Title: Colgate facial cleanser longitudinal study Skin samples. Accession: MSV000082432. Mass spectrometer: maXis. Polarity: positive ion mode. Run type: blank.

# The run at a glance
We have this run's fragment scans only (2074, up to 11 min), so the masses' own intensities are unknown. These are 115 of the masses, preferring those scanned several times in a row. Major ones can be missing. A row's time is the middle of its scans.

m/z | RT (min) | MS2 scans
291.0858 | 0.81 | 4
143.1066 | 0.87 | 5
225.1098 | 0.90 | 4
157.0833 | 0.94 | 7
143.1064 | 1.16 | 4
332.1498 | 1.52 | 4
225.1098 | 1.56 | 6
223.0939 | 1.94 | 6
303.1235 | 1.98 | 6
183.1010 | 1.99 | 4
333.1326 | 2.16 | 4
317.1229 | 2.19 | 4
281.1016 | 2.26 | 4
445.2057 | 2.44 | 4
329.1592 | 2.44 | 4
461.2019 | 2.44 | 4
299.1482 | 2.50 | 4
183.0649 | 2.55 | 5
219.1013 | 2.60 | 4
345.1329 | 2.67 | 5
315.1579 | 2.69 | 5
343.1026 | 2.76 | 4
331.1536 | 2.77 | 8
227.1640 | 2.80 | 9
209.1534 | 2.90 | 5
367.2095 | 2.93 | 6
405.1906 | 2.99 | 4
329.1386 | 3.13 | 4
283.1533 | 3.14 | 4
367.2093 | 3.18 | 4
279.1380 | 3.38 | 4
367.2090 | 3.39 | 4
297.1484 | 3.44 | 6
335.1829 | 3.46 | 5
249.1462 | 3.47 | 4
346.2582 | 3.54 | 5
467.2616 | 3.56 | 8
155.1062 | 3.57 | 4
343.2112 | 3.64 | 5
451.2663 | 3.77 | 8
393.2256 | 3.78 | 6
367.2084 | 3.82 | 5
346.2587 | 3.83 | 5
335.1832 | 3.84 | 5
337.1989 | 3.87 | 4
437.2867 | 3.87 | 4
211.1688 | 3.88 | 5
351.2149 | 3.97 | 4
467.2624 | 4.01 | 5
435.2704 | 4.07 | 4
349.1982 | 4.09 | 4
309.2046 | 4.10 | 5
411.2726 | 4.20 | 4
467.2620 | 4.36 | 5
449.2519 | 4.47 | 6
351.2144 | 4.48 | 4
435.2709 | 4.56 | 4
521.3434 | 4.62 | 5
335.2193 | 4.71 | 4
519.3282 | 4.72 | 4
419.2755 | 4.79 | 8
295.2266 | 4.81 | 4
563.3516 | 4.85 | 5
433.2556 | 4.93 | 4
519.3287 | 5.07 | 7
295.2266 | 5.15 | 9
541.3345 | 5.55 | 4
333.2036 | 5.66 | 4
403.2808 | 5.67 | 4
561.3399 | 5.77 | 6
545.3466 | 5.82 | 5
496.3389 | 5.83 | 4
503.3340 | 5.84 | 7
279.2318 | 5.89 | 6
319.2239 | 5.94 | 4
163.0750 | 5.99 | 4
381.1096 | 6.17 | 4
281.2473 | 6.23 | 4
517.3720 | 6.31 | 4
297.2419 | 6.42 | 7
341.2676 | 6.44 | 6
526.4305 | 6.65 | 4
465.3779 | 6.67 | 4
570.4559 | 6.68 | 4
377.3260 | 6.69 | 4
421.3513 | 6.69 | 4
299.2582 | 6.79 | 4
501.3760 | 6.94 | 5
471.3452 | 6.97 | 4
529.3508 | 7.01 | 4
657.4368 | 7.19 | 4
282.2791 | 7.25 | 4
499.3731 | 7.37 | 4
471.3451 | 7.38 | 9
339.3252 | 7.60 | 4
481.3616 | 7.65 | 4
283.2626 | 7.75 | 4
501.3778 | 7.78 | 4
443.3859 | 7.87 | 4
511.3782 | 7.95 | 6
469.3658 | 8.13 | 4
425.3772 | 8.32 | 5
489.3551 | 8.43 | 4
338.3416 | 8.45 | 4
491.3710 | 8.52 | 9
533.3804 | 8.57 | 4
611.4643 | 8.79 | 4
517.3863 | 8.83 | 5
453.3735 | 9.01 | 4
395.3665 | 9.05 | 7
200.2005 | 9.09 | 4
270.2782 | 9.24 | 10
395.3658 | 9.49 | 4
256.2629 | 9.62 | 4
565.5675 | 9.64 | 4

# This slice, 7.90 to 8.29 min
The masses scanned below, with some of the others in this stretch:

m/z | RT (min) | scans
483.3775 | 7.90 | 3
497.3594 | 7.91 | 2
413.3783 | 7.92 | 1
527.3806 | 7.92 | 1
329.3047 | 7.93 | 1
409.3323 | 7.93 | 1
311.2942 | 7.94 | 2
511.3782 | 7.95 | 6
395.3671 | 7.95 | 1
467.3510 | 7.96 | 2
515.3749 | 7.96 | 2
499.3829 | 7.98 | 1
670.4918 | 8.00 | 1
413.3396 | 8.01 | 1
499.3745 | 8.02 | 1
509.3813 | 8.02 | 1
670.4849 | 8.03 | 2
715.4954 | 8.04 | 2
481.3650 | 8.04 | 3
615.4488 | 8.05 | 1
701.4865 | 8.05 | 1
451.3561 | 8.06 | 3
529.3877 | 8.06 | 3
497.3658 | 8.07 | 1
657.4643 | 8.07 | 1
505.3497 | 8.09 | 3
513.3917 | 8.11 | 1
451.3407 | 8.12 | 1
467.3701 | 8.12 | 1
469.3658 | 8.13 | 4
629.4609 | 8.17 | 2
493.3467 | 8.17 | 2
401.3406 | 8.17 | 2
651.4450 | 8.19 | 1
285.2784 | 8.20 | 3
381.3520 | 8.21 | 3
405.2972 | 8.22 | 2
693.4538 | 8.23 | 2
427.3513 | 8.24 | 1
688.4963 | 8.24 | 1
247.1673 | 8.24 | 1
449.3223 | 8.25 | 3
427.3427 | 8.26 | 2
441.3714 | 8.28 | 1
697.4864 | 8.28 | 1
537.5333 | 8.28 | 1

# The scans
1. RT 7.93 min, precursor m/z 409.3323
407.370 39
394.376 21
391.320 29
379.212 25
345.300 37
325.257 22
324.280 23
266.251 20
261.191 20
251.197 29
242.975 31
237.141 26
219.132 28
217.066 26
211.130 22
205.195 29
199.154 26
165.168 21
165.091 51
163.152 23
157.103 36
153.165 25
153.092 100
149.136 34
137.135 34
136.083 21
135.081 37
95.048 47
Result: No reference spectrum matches. No formula scored well. Precursor loses H2O to 391.320. Low-mass fragments fit 153.165 C11H21+.

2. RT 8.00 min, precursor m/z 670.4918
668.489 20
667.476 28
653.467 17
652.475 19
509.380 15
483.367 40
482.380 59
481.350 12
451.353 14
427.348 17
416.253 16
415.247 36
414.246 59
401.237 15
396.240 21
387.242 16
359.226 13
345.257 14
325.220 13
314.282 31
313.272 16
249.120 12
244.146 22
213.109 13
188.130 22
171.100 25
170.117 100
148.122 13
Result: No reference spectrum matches. No formula scored well. Precursor loses NH3 to 653.467.

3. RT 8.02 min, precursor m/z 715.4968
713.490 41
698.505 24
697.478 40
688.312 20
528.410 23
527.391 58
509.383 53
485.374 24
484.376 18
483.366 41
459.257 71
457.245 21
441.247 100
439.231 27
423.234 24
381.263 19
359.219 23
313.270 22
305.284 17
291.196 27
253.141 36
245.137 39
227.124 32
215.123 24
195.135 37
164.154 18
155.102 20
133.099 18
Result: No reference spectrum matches. No formula scored well.

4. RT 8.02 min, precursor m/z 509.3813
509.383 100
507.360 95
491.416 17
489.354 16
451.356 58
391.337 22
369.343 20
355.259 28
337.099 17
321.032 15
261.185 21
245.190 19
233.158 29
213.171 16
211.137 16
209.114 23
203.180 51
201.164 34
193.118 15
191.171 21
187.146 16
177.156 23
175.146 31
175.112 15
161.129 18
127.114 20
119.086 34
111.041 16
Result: Tentative composition C30H53O6+. Much of the strong signal is not assigned to this ion.

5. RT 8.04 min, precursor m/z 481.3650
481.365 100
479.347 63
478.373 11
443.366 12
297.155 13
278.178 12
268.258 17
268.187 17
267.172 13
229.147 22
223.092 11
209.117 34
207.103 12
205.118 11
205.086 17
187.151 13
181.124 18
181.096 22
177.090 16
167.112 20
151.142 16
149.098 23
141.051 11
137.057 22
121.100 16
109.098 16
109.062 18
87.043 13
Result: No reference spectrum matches. No formula scored well. Low-mass fragments fit 87.043 C4H7O2+.

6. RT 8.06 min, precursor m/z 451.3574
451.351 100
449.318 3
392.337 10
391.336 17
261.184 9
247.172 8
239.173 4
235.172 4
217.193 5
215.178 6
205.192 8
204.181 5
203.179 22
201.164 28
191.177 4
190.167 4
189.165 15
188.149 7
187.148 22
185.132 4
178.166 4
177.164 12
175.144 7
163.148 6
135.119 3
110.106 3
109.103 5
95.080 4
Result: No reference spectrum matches. No formula scored well. Precursor loses C2H4O2 to 391.336. Low-mass fragments fit 163.148 C12H19+.

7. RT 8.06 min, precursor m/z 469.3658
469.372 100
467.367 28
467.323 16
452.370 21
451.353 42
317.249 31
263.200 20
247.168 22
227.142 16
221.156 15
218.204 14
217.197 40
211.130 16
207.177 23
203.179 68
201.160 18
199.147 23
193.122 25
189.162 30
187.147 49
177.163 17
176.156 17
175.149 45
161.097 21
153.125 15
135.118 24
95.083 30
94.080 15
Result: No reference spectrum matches. No formula scored well. Precursor loses H2O to 451.353.

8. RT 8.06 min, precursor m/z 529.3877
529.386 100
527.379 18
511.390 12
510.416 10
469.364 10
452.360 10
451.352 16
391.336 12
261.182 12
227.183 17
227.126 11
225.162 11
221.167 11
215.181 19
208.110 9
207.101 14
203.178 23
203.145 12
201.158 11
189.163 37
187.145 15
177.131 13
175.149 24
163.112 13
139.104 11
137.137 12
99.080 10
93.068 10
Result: Tentative composition C33H53O5+.

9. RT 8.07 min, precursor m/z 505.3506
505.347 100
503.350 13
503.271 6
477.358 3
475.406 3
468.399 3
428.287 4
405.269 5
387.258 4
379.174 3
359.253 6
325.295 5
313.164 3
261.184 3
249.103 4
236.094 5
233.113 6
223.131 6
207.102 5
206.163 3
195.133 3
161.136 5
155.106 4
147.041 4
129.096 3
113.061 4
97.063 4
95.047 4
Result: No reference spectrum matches. No formula scored well. Precursor loses CO to 477.358. Low-mass fragments fit 113.061 C6H9O2+.

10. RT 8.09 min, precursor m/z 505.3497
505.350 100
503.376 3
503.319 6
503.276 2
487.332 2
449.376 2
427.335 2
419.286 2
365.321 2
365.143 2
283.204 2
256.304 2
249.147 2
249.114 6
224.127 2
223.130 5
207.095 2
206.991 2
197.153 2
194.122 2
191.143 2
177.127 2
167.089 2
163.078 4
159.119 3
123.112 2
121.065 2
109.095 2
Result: Tentative composition C30H49O6+. This scan alone may not settle the call.

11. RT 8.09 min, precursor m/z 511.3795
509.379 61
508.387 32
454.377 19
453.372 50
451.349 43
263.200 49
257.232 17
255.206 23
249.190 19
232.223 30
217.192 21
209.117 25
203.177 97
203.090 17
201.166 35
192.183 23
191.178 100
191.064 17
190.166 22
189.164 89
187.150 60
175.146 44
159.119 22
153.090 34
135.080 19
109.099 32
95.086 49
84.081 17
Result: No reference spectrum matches. No formula scored well. Low-mass fragments fit 95.086 C7H11+, 84.081 C5H10N+. Possible markers: 84.081 (lysine or pipecolate immonium).

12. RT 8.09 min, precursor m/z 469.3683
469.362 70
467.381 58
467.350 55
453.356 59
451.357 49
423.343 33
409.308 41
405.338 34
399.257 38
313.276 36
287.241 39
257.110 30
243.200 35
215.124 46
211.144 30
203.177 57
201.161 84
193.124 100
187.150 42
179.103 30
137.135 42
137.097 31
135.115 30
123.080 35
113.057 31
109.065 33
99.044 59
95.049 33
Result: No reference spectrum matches. No formula scored well. Precursor loses H2O to 451.357. Low-mass fragments fit 137.097 C9H13O+.

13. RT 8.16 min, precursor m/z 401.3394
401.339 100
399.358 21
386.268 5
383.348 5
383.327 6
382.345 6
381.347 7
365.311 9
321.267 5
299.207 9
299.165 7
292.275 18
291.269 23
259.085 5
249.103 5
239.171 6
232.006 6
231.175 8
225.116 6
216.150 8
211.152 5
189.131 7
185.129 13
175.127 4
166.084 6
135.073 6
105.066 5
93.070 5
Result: Fragments: 383.327 C27H43O+, 291.269 C20H35O+, 231.175 C16H23O+, 93.070 C7H9+. Tentative composition C27H45O2+.

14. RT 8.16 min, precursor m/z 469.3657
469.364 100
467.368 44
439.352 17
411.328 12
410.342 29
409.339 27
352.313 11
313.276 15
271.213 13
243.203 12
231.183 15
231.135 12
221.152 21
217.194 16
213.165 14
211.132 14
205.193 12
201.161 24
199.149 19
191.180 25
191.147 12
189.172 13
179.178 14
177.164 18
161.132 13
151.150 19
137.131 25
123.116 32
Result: The ion is C31H49O3+. This scan alone may not settle the call.

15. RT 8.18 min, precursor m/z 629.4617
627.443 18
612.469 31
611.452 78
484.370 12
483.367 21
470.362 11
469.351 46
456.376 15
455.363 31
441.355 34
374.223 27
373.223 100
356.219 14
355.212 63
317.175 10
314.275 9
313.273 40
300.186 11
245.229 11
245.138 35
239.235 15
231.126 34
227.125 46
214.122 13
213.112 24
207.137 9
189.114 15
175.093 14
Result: Tentative composition C35H65O9+. The call may need more than this one scan.

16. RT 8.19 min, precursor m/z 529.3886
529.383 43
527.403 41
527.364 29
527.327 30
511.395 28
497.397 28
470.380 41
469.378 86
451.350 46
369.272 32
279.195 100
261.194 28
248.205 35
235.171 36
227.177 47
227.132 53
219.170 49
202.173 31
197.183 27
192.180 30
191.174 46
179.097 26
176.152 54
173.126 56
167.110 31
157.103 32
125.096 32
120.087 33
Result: Tentative composition C33H53O5+. This scan alone may not settle the call. Much of the strong signal is not assigned to this ion.

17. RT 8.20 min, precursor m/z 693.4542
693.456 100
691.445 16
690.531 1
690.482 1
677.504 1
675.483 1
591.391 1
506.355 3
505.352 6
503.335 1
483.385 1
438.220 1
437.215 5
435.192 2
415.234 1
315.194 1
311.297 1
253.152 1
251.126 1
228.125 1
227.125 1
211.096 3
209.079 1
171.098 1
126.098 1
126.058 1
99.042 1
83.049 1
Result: Fragment formulas: 503.335 C28H48NaO6+, 437.215 C21H34NaO8+, 415.234 C21H35O8+, 227.125 C10H20NaO4+, 211.096 C11H15O4+, 209.079 C9H14NaO4+. The ion is C37H66NaO10+.

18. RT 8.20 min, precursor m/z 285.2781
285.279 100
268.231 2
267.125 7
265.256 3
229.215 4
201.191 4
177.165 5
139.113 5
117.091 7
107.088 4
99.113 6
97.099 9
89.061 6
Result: Ion C18H37O2+, likely [M+H]+ of C18H36O2; structure open.

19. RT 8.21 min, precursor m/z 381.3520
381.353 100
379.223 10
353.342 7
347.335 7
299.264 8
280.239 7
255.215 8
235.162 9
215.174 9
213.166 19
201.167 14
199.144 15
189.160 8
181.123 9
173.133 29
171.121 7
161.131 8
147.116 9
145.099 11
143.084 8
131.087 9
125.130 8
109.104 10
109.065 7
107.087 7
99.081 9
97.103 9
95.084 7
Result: Tentative composition C28H45+.

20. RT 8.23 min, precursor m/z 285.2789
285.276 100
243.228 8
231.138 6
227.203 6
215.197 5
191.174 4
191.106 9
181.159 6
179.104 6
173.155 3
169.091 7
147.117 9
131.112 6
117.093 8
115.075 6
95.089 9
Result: The ion is C18H37O2+. This scan alone may not settle the call.

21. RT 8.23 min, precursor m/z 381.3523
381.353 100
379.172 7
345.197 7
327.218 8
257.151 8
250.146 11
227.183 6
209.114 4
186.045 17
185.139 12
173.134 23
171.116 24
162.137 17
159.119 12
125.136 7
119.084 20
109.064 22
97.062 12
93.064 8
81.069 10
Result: Tentative composition C28H45+. This scan alone may not settle the call.

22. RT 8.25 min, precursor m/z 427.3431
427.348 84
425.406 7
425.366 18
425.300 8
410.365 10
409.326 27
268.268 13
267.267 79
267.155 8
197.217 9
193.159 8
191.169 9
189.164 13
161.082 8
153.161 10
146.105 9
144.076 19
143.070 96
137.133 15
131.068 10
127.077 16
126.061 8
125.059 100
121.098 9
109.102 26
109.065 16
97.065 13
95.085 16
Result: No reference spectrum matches. Candidate ion formulas, none certain: C25H47O5+, score 0.52. The first would be C25H46O5 as [M+H]+. Assuming C25H47O5+: peaks explained: 267.267 C18H35O+, 143.070 C7H11O3+, 125.059 C7H9O2+, 109.102 C8H13+, 109.065 C7H9O+, 95.085 C7H11+.

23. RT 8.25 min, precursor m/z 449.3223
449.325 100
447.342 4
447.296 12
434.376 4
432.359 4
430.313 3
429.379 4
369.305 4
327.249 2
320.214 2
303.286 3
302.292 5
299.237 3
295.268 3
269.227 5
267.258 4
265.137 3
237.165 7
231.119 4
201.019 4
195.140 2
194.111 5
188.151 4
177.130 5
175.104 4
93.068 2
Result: Tentative composition C25H46NaO5+. This ion alone may not settle the call.

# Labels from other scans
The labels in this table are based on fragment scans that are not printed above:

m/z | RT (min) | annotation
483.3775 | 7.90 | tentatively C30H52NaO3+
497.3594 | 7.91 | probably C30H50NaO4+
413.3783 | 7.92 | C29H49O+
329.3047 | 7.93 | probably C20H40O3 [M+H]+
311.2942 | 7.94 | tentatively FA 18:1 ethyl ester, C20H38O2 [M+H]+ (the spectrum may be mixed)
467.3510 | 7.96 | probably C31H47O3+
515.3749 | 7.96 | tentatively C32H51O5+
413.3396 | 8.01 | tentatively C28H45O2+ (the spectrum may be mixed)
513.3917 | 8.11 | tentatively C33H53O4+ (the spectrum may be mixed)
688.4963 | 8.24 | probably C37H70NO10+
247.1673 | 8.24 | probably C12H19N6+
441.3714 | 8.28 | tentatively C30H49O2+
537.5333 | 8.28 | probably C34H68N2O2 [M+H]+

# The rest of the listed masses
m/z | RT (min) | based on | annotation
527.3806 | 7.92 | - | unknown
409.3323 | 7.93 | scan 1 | unknown
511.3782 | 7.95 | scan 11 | unknown
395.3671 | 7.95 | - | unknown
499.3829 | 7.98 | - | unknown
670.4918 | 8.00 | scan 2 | unknown
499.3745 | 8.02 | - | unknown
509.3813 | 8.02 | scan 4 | tentatively C30H53O6+ (the spectrum may be mixed)
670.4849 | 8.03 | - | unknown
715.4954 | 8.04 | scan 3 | unknown
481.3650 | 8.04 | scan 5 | unknown
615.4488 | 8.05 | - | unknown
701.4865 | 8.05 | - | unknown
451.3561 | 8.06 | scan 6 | unknown
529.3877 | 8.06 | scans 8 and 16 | tentatively C33H53O5+
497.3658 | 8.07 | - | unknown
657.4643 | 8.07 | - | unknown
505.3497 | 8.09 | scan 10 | tentatively C30H49O6+
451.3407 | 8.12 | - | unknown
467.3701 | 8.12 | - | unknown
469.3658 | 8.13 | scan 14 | probably C31H49O3+
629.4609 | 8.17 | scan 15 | tentatively C35H65O9+
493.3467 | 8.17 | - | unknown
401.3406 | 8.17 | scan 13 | tentatively C27H45O2+
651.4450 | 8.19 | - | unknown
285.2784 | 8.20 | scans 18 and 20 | probably C18H36O2 [M+H]+
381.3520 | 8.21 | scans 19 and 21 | tentatively C28H45+
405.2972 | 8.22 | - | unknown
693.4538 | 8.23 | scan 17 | probably C37H66NaO10+
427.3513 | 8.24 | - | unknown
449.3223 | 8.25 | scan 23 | tentatively C25H46NaO5+
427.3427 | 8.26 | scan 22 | unknown
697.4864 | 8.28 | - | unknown